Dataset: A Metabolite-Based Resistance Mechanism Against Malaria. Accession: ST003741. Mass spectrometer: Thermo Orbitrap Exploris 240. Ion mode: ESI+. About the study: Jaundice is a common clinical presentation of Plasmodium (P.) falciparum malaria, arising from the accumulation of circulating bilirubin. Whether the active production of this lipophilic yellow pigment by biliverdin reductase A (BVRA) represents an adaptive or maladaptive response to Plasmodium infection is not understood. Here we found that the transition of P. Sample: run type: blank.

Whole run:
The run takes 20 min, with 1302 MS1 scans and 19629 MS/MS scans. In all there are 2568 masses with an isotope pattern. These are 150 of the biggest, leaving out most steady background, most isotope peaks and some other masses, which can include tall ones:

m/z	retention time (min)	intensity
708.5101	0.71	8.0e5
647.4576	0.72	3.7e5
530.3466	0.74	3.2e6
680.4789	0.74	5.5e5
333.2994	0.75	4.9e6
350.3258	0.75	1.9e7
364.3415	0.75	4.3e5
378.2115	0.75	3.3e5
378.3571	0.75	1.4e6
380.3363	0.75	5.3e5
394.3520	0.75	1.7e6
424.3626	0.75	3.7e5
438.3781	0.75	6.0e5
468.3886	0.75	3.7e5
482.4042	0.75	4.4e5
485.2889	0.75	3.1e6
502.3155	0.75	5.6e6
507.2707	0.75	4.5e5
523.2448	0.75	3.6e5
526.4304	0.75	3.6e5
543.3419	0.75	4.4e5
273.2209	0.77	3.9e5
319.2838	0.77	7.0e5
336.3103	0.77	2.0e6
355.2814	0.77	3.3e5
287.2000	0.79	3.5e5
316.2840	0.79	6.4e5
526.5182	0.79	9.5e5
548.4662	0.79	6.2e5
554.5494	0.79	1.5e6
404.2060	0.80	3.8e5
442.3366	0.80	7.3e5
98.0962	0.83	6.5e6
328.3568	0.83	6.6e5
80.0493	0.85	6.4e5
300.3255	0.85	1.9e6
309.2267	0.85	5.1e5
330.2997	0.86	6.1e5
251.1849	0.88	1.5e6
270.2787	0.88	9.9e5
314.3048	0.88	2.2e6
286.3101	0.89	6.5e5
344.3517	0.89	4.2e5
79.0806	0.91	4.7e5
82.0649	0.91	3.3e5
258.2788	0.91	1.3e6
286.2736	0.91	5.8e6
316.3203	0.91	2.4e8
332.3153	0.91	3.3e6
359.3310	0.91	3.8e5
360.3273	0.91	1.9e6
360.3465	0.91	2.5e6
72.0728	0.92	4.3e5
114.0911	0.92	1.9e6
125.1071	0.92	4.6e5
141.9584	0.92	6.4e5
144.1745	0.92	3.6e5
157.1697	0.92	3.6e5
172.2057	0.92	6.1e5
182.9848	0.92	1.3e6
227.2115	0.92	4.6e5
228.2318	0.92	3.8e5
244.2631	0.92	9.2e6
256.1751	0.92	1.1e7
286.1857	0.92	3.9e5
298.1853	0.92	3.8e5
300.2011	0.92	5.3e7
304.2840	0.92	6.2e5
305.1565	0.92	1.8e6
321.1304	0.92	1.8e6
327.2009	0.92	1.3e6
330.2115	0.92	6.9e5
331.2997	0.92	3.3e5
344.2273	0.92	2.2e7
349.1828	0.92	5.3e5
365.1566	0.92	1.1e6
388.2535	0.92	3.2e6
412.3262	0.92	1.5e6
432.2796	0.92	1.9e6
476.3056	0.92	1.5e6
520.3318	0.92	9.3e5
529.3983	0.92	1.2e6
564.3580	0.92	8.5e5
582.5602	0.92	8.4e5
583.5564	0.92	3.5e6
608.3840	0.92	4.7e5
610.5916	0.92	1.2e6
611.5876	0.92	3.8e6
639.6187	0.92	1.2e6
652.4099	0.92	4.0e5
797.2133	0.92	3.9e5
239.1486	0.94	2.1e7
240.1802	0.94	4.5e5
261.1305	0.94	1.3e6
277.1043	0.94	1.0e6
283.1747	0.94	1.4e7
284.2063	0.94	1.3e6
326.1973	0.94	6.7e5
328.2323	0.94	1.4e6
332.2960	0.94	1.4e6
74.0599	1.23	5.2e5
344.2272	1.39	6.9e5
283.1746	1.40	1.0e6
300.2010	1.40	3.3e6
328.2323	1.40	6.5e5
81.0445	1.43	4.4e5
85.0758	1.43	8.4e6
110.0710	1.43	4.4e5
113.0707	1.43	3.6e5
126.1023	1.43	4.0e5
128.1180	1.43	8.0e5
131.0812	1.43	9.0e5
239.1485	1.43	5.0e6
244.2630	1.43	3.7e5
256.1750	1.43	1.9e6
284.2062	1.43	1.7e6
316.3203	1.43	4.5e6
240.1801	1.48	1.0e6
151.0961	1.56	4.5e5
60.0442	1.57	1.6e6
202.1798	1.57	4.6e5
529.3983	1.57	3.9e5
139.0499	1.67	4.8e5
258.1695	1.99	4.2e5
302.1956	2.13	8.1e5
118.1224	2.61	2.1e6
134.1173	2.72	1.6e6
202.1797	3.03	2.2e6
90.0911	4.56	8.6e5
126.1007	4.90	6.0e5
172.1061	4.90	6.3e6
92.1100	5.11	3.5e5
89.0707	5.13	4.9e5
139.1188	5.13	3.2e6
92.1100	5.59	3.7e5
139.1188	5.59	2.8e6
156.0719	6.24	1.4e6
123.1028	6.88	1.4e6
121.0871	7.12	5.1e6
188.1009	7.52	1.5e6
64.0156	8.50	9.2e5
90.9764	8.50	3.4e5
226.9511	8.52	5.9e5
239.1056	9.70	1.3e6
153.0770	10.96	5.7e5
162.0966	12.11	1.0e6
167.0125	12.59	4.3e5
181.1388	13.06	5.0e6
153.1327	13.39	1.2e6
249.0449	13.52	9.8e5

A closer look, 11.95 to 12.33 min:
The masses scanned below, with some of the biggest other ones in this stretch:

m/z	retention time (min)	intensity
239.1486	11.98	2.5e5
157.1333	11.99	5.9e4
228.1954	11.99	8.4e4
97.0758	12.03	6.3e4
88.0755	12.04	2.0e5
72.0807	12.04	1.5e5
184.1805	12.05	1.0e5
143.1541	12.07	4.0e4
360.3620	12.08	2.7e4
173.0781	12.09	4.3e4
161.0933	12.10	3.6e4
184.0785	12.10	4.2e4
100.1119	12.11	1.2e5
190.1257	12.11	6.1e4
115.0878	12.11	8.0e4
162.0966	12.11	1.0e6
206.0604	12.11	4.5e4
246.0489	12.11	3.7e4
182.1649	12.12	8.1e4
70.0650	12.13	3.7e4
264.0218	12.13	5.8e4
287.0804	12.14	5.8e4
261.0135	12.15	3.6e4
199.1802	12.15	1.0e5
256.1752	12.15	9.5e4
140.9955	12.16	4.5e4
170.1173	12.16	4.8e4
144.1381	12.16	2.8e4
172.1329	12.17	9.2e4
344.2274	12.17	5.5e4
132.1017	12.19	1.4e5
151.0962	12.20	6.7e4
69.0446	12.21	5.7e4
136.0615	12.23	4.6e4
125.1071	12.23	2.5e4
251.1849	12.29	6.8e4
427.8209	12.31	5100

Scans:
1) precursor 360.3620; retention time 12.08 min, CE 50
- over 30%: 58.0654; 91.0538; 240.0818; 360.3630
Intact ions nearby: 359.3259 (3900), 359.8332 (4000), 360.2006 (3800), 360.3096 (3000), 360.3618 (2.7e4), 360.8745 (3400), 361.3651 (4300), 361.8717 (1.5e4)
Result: Assigned ions: 91.0538 C7H7+, 58.0654 C3H8N+. [M]+ of C25H46N; a weak lead is Cetalkonium, CCCCCCCCCCCCCCCC[N+](C)(C)Cc1ccccc1 or something close to it.
Possible structures for C25H46N [M]+ (probability): Cetalkonium, CCCCCCCCCCCCCCCC[N+](C)(C)Cc1ccccc1 0.49; none of these 0.51

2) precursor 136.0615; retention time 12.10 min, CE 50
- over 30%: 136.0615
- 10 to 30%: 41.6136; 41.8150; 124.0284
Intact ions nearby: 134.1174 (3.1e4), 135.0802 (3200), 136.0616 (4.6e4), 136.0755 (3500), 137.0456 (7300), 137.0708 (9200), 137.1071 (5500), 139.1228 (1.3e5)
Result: Composition C5H6N5+; not identified further. A better scan would help confirm this.

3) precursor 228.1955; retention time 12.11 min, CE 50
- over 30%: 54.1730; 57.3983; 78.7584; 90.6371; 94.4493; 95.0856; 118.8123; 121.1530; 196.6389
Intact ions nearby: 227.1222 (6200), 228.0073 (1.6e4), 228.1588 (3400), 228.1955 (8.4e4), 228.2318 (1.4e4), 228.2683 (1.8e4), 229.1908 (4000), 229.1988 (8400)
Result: Composition C13H26NO2+; not identified further. A better scan would help confirm this. Some main peaks are unassigned, so the spectrum may be mixed.

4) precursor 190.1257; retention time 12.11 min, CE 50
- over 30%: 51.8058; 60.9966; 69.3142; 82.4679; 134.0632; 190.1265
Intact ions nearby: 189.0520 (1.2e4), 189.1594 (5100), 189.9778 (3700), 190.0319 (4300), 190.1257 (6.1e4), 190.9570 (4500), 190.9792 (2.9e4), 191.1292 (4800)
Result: Precursor loses C4H8 to 134.0632. Tentative composition C9H20NOS+. A better scan would help confirm this.

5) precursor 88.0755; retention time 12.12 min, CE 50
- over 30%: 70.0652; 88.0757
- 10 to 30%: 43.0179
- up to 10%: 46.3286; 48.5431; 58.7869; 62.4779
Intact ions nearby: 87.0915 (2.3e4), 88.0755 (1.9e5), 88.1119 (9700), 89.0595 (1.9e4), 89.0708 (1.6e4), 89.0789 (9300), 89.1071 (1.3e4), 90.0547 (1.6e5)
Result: Precursor loses H2O to 70.0652, C2H7N to 43.0179. Likely formula C4H9NO ([M+H]+, ion C4H10NO+).
Possible structures for C4H9NO [M+H]+ (probability): Dimethylacetamide, CC(=O)N(C)C 0.12; 3-aminobutan-2-one, CC(=O)C(C)N 0.07; pyrrolidin-3-ol, OC1CCNC1 0.04; 2-(1-Aziridinyl)ethanol, OCCN1CC1 0.03; none of these 0.74

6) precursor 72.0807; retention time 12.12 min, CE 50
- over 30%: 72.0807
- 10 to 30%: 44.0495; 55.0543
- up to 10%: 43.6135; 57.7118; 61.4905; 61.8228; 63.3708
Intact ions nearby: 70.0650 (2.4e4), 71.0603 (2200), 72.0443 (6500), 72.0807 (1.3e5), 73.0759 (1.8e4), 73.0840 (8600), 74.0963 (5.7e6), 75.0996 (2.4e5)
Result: Precursor loses NH3 to 55.0543, C2H4 to 44.0495. Fragment formulas: 55.0543 C4H7+, 44.0495 C2H6N+. Likely formula C4H9N ([M+H]+, ion C4H10N+).
Possible structures (probability): Pyrrolidine, C1CCNC1 as [M+H]+ 0.22; 1-aminobutan-2-ol, CCC(O)CN as [M+H-H2O]+ 0.03; none of these 0.75

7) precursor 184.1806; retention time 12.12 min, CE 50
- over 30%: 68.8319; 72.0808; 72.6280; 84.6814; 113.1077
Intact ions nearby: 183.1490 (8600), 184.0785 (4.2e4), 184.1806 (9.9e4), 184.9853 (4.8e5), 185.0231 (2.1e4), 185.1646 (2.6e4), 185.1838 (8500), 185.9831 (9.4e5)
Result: Peaks explained: 113.1077 C6H13N2+, 72.0808 C4H10N+. Composition C10H22N3+; not identified further.

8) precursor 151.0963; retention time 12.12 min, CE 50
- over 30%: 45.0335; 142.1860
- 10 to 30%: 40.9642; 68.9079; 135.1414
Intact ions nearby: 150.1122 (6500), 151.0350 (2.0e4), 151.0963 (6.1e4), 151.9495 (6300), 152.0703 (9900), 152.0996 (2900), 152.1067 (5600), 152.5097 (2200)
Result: Composition C6H15O4+; not identified further. Some main peaks are unassigned, so the spectrum may be mixed.

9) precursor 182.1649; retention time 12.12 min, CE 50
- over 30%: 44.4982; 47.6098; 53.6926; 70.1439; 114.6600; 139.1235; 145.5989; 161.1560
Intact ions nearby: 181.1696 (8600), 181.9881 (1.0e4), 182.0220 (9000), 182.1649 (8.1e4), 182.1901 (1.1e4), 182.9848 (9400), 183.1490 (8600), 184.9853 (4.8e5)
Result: Composition C10H20N3+; not identified further. A better scan would help confirm this. Some main peaks are unassigned, so the spectrum may be mixed.

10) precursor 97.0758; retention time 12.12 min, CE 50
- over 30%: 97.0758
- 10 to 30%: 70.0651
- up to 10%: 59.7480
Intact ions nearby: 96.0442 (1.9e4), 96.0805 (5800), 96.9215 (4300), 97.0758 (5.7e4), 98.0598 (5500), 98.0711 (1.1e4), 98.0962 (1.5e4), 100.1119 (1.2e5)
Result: Precursor loses HCN to 70.0651. Likely formula C5H8N2 ([M+H]+, ion C5H9N2+). A better scan would help confirm this.

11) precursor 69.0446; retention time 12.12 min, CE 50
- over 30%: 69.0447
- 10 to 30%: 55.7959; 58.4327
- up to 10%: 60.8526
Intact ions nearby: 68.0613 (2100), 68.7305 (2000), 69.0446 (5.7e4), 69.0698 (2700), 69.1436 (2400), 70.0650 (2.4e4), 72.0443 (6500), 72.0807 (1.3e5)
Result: Composition C3H5N2+; not identified further. May be an in-source fragment.

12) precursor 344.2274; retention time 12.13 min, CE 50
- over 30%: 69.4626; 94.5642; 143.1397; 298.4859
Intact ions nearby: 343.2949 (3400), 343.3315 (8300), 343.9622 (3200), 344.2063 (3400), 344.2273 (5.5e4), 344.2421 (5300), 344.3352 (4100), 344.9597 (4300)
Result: Tentative composition C14H34NO8+. A better scan would help confirm this. Some main peaks are unassigned, so the spectrum may be mixed.

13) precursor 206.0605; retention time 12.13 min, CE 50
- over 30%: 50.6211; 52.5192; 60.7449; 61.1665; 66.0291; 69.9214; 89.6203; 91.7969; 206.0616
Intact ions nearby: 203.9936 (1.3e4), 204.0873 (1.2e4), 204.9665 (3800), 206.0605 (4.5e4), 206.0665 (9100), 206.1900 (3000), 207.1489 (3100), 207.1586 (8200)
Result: Tentative composition C9H13NNaOS+. This ion alone may not settle the call. Some main peaks are unassigned, so the spectrum may be mixed.

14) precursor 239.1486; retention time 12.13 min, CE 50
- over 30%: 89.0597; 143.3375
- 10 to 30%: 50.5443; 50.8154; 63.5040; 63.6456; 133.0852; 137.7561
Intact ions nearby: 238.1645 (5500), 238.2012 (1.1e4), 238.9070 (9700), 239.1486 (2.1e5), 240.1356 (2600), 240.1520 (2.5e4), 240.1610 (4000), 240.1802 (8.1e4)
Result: Composition C10H23O6+; not identified further. A better scan would help confirm this. Some main peaks are unassigned, so the spectrum may be mixed.

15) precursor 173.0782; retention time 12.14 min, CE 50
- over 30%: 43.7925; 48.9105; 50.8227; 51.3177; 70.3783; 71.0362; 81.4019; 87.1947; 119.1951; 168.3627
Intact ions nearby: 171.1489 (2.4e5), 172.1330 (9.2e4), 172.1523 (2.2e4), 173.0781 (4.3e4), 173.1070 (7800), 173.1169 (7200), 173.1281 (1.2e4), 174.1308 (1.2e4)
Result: Composition C6H14NaO4+; not identified further. This ion alone may not settle the call. Some main peaks are unassigned, so the spectrum may be mixed. The spectrum may be mixed.

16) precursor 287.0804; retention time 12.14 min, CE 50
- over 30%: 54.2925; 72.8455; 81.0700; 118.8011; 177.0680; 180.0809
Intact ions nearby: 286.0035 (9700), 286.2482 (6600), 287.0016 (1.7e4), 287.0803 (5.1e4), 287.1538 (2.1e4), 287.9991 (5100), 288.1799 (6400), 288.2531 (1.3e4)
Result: Likely formula C9H20O6P2 ([M+H]+, ion C9H21O6P2+).

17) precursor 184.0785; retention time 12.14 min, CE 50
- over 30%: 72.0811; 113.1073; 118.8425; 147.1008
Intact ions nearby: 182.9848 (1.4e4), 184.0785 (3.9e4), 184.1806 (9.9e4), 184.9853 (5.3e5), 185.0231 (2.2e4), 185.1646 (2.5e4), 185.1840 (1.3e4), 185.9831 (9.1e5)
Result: Tentative composition C9H14NOS+. A better scan would help confirm this. Some main peaks are unassigned, so the spectrum may be mixed. The spectrum may be mixed.

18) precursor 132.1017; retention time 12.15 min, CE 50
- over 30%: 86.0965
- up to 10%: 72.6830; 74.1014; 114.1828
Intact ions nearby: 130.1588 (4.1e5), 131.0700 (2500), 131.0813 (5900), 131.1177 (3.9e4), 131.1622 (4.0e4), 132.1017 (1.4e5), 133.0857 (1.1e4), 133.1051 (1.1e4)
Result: Precursor loses CH2O2 to 86.0965. [M+H]+ of C6H13NO2; a weak lead is Leucine, CC(C)CC(N)C(=O)O or something close to it. Class: Carboxylic acids and derivatives. A better scan would help confirm this.

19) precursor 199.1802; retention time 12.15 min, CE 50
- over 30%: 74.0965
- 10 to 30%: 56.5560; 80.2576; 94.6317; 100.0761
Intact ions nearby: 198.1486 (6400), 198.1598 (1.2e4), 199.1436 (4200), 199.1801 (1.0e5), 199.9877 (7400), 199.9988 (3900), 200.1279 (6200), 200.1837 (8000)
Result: Likely formula C11H22N2O ([M+H]+, ion C11H23N2O+). Class: Organic carbonic acids and derivatives.
Possible structures for C11H22N2O [M+H]+ (probability): 3-cyclohexyl-1,1-diethylurea, CCN(CC)C(=O)NC1CCCCC1 0.22; none of these 0.78

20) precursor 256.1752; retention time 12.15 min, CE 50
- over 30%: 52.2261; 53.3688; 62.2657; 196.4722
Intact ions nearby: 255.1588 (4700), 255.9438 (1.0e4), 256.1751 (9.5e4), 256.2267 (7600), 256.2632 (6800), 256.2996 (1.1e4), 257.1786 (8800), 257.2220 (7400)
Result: Tentative composition C10H26NO6+. This ion alone may not settle the call. Some main peaks are unassigned, so the spectrum may be mixed.

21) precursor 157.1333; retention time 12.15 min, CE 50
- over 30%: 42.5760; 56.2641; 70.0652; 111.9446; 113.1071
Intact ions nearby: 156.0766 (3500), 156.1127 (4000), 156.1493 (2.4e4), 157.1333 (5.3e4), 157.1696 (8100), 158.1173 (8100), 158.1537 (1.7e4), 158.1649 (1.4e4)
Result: Likely formula C8H16N2O ([M+H]+, ion C8H17N2O+). Some main peaks are unassigned, so the spectrum may be mixed.

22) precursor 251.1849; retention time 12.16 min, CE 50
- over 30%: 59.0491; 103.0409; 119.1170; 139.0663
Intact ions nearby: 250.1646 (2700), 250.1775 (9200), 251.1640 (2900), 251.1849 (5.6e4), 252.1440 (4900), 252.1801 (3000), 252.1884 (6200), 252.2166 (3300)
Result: Tentative composition C12H27O5+. Some main peaks are unassigned, so the spectrum may be mixed.

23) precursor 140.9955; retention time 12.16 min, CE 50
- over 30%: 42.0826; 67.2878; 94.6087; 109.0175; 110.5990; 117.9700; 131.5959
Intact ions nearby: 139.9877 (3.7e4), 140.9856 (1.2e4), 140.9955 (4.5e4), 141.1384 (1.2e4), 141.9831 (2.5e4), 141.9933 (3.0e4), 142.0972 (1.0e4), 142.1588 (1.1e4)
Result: Likely inorganic or metal-containing ion. A better scan would help confirm this.

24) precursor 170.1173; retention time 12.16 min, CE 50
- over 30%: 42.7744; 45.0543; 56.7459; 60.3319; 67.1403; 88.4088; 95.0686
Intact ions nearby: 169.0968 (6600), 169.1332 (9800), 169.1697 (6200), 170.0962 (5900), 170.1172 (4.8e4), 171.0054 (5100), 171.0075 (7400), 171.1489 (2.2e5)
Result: Tentative composition C9H16NO2+. A better scan would help confirm this. Some main peaks are unassigned, so the spectrum may be mixed.

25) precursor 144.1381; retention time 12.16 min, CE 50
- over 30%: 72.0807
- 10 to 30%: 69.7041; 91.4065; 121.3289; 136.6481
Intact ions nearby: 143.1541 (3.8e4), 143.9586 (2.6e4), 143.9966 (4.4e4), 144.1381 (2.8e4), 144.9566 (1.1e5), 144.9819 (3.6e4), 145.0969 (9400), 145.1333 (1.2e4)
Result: Composition C8H18NO+; not identified further. A better scan would help confirm this. The spectrum may be mixed.

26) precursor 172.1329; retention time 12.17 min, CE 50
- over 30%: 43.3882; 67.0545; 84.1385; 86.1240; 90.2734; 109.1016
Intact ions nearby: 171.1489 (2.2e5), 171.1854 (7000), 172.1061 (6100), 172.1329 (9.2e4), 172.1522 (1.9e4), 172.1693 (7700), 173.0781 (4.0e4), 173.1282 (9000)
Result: Peaks explained: 109.1016 C8H13+, 67.0545 C5H7+. Composition C9H18NO2+; not identified further. Some main peaks are unassigned, so the spectrum may be mixed.

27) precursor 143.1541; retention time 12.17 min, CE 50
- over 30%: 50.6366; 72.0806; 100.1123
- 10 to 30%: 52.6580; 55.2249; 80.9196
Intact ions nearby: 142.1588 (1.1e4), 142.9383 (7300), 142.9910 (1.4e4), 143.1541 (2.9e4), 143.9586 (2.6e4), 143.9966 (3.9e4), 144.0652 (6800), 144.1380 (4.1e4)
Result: Composition C8H19N2+; not identified further. The spectrum may be mixed.

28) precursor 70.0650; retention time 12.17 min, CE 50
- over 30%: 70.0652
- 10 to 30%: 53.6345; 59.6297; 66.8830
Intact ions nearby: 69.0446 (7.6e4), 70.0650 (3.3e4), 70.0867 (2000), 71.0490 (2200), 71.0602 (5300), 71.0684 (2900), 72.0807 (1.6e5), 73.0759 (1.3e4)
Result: Tentative composition C4H8N+. May be an in-source fragment.

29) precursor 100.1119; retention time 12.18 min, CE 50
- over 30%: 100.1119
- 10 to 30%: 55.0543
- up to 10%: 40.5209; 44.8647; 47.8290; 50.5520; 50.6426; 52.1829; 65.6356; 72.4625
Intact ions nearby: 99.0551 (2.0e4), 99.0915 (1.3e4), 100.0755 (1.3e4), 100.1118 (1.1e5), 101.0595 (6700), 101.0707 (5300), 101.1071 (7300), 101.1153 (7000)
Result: Precursor loses C2H7N to 55.0543. Composition C6H14N+; not identified further. A better scan would help confirm this.

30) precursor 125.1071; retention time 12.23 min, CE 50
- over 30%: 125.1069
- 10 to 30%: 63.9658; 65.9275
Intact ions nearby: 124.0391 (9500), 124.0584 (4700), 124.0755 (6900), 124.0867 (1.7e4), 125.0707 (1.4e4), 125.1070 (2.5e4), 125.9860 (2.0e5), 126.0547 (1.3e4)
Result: Tentative composition C7H13N2+. This ion alone may not settle the call.

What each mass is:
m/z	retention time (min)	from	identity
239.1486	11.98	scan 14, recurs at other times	probably C10H23O6+ (the spectrum may be mixed) (perhaps background, or a peak's tail)
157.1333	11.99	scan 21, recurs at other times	probably C8H16N2O [M+H]+ (the spectrum may be mixed) (perhaps background, or a peak's tail)
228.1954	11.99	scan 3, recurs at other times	probably C13H26NO2+ (the spectrum may be mixed) (perhaps background, or a peak's tail)
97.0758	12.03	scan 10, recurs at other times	probably C5H8N2 [M+H]+ (perhaps background, or a peak's tail)
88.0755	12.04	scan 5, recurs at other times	probably C4H9NO [M+H]+ (perhaps background, or a peak's tail)
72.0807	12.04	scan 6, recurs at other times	probably C4H9N [M+H]+ (perhaps background, or a peak's tail)
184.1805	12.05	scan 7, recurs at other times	C10H22N3+ (perhaps background, or a peak's tail)
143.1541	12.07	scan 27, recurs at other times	C8H19N2+ (the spectrum may be mixed) (perhaps background, or a peak's tail)
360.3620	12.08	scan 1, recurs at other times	tentatively Cetalkonium or an isomer, C25H46N [M]+, usually a lab contaminant (perhaps background, or a peak's tail)
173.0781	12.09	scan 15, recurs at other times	probably C6H14NaO4+ (the spectrum may be mixed) (perhaps background, or a peak's tail)
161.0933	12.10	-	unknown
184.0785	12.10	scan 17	tentatively C9H14NOS+ (the spectrum may be mixed)
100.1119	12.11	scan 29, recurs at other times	probably C6H14N+ (perhaps background, or a peak's tail)
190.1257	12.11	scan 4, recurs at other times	tentatively C9H20NOS+ (perhaps background, or a peak's tail)
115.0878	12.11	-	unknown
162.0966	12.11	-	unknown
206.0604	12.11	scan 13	tentatively C9H13NNaOS+ (the spectrum may be mixed)
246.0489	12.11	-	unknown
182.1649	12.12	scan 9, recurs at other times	probably C10H20N3+ (the spectrum may be mixed) (perhaps background, or a peak's tail)
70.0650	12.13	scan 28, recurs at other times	tentatively C4H8N+ (perhaps background, or a peak's tail)
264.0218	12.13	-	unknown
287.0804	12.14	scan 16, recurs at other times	probably C9H20O6P2 [M+H]+ (perhaps background, or a peak's tail)
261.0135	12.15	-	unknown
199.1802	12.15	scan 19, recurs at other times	probably C11H22N2O [M+H]+ (perhaps background, or a peak's tail)
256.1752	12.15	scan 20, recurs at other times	tentatively C10H26NO6+ (the spectrum may be mixed) (perhaps background, or a peak's tail)
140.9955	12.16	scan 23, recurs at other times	probably an inorganic or metal-containing ion (perhaps background, or a peak's tail)
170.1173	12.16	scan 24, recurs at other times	tentatively C9H16NO2+ (the spectrum may be mixed) (perhaps background, or a peak's tail)
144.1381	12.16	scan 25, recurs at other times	probably C8H18NO+ (the spectrum may be mixed) (perhaps background, or a peak's tail)
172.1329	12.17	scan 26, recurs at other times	probably C9H18NO2+ (the spectrum may be mixed) (perhaps background, or a peak's tail)
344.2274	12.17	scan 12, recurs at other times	tentatively C14H34NO8+ (the spectrum may be mixed) (perhaps background, or a peak's tail)
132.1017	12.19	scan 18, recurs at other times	tentatively Leucine or an isomer, C6H13NO2 [M+H]+ (perhaps background, or a peak's tail)
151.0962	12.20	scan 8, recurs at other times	probably C6H15O4+ (the spectrum may be mixed) (perhaps background, or a peak's tail)
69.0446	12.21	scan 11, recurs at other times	probably C3H5N2+ (perhaps background, or a peak's tail)
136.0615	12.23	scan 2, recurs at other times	probably C5H6N5+ (perhaps background, or a peak's tail)
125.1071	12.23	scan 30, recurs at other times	tentatively C7H13N2+ (perhaps background, or a peak's tail)
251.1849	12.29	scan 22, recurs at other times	tentatively C12H27O5+ (the spectrum may be mixed) (perhaps background, or a peak's tail)
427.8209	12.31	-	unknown